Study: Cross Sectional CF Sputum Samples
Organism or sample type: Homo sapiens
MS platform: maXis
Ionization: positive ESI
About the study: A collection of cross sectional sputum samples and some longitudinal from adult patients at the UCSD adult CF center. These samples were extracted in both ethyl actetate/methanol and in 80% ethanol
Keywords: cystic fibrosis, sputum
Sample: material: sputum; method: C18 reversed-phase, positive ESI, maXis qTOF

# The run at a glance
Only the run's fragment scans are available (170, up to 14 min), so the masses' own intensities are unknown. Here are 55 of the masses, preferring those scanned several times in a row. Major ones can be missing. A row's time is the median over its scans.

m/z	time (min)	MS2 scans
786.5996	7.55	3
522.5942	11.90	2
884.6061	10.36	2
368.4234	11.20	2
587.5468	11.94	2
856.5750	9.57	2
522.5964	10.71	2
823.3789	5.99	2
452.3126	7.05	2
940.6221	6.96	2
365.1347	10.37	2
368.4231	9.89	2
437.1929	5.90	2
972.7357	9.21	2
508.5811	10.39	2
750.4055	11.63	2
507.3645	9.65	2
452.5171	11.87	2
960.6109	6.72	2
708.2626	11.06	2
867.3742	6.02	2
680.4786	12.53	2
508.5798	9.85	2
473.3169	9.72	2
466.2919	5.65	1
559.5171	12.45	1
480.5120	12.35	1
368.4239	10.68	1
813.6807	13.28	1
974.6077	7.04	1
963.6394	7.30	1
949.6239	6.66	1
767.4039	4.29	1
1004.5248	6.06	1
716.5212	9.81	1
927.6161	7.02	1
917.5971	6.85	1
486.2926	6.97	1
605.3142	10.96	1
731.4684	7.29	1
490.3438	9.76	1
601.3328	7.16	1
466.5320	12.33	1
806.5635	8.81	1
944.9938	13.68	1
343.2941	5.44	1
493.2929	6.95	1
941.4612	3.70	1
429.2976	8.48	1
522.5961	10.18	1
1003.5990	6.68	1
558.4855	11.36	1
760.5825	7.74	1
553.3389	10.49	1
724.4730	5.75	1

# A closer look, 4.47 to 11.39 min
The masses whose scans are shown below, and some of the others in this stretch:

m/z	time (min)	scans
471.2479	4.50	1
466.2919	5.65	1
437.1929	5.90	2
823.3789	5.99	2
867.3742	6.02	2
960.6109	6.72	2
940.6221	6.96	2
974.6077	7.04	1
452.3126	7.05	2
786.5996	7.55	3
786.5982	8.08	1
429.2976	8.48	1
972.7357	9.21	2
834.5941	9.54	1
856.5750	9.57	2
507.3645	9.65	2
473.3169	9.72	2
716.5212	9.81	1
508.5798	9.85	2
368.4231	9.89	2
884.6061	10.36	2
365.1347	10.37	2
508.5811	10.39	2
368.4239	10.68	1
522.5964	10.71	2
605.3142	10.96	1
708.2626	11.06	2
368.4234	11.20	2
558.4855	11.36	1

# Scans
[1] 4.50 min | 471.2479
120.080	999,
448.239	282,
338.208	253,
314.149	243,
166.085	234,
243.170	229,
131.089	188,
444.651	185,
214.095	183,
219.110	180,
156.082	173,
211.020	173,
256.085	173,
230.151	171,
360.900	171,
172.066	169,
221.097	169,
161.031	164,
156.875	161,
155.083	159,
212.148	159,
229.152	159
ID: No confident formula. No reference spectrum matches.

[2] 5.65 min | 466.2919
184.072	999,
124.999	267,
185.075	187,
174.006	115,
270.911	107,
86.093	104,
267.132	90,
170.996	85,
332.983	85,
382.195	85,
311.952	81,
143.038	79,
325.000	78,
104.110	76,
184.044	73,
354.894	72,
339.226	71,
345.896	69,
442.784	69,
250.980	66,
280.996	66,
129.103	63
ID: Likely the lipid LPC 14:1 (C22H44NO7P, [M+H]+).
Annotated peaks:
  m/z 124.999 C2H6O4P+
  m/z 174.006 C6H7O4P+•

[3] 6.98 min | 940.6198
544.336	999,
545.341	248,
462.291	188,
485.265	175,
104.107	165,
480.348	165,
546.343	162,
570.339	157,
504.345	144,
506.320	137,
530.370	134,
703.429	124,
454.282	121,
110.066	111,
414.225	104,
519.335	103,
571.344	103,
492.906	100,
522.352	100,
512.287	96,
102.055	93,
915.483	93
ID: By mass alone: 104.107 C5H14NO+, 102.055 C4H8NO2+. No confident formula. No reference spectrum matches.

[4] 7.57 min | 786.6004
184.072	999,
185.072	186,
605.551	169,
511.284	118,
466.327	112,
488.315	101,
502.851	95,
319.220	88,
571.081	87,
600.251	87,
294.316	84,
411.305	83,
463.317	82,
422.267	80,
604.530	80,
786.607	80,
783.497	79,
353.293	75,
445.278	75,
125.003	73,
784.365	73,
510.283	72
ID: phosphatidylcholine; PC 36:2; C44H84NO8P; [M+H]+.
Annotated peaks:
  m/z 294.316 C20H40N+
  m/z 411.305 C31H39+
  m/z 463.317 C24H48O6P+
  m/z 466.327 C23H49NO6P+
  m/z 488.315 C25H47NO6P+
  m/z 604.530 C38H70NO4+
  m/z 605.551 C39H73O4+
  m/z 786.607 C44H85NO8P+ (precursor)

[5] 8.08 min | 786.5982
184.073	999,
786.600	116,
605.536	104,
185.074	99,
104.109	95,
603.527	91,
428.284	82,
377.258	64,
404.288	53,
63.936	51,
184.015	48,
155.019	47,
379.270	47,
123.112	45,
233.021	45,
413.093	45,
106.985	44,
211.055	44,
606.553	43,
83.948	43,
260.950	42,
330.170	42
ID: phosphatidylcholine; PC 36:2; C44H84NO8P; [M+H]+.
Annotated peaks:
  m/z 184.015 C7H7NO3P+
  m/z 233.021 C8H10O6P+
  m/z 330.170 C19H24NO4+
  m/z 786.600 C44H85NO8P+ (precursor)

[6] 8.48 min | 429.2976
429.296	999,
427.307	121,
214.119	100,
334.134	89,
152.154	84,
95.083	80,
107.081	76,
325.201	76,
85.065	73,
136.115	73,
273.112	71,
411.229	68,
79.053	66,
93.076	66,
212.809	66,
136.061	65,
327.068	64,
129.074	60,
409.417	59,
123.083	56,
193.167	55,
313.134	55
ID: By mass alone: 107.081 C3H11N2O2+. No confident formula. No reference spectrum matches.

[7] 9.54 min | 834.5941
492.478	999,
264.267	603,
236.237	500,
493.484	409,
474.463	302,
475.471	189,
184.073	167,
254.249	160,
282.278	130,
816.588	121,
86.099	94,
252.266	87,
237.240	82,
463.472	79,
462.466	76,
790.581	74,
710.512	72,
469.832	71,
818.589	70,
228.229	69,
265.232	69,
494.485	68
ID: C44H84NO13+; most likely C44H83NO13 as [M+H]+. No structure assigned. Class: Sphingolipids.
Annotated peaks:
  m/z 236.237 C16H30N+
  m/z 254.249 C16H32NO+
  m/z 264.267 C18H34N+
  m/z 282.278 C18H36NO+
  m/z 462.466 C31H60NO+
  m/z 492.478 C32H62NO2+
  m/z 816.588 C44H82NO12+ (H2O lost)

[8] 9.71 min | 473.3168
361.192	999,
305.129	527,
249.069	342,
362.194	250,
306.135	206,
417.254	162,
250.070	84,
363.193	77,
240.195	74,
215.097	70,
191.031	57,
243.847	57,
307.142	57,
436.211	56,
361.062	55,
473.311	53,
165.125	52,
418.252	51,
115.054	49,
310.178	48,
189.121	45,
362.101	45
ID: C29H46O3P+; most likely C29H45O3P as [M+H]+. No structure assigned. Class: Benzene and substituted derivatives.
Ranked candidates for C29H45O3P [M+H]+:
  CC(C)(C)c1ccc(OP(C)(=O)Oc2ccc(C(C)(C)C)cc2C(C)(C)C)c(C(C)(C)C)c1 0.25
  bis(2,4-ditert-butylphenyl) methyl phosphite, COP(Oc1ccc(C(C)(C)C)cc1C(C)(C)C)Oc1ccc(C(C)(C)C)cc1C(C)(C)C 0.14
  Cc1cc(C(C)(C)C)c(OP(O)Oc2ccc(C(C)(C)C)cc2C(C)(C)C)c(C(C)(C)C)c1 0.11
  something else 0.50
Annotated peaks:
  m/z 115.054 C9H7+
  m/z 305.129 C17H22O3P+
  m/z 361.192 C21H30O3P+
  m/z 417.254 C25H38O3P+ (C4H8 lost)

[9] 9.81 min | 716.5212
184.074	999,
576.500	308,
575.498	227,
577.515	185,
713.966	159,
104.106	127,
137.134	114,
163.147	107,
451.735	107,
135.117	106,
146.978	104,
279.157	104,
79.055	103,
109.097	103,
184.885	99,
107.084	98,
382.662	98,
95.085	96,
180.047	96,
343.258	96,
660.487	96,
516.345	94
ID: Ion formula C39H75NO8P+; adduct and structure open. Class: Glycerophospholipids.
Annotated peaks:
  m/z 79.055 C6H7+
  m/z 95.085 C7H11+
  m/z 104.106 C5H14NO+
  m/z 135.117 C10H15+
  m/z 516.345 C27H51NO6P+
  m/z 576.500 C36H66NO4+
  m/z 577.515 C37H69O4+

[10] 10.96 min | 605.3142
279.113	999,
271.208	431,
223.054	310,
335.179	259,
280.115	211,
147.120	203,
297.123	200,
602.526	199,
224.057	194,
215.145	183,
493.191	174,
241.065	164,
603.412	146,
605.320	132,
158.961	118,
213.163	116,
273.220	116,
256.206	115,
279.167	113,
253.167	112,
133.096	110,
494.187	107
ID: [M+H]+ of C33H50O6P2, probably Bis (2,4-di-tert-butylphenyl) pentaerythritol diphosphite, CC(C)(C)c1ccc(OP2OCC3(CO2)COP(Oc2ccc(C(C)(C)C)cc2C(C)(C)C)OC3)c(C(C)(C)C)c1.

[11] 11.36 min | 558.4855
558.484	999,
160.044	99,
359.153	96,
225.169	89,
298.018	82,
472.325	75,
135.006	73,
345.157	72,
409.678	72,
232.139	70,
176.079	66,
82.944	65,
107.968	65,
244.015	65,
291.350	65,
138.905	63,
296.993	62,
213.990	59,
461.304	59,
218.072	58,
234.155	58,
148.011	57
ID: Best ion formula, uncertain: C34H65NNaO3+. Another ion of the same compound would help confirm this.

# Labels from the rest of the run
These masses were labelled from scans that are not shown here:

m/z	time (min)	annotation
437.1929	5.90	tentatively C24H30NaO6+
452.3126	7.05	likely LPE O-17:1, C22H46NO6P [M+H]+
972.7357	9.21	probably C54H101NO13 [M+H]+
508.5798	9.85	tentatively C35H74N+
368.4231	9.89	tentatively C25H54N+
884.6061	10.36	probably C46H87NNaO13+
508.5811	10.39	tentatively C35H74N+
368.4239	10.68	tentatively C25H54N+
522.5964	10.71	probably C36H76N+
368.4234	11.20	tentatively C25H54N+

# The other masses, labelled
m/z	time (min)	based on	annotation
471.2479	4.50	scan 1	unknown
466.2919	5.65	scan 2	likely LPC 14:1, C22H44NO7P [M+H]+
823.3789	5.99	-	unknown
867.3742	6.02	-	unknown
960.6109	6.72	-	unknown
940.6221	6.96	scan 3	unknown
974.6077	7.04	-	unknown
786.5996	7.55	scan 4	PC 36:2, C44H84NO8P [M+H]+
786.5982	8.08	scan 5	PC 36:2, C44H84NO8P [M+H]+
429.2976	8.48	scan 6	unknown
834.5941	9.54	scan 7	probably C44H83NO13 [M+H]+
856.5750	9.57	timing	probably [M+Na]+ of the molecule that gives 834.5941 (C44H83NO13)
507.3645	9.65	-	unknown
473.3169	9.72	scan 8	probably C29H45O3P [M+H]+
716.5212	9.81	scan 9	C39H75NO8P+
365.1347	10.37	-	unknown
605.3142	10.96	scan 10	likely Bis (2,4-di-tert-butylphenyl) pentaerythritol diphosphite, C33H50O6P2 [M+H]+, usually a lab contaminant
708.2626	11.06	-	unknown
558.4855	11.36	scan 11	tentatively C34H65NNaO3+

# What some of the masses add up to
- At 9.54 min, 2 masses probably come from one molecule, C44H83NO13: 834.5941 [M+H]+ and 856.5750 [M+Na]+.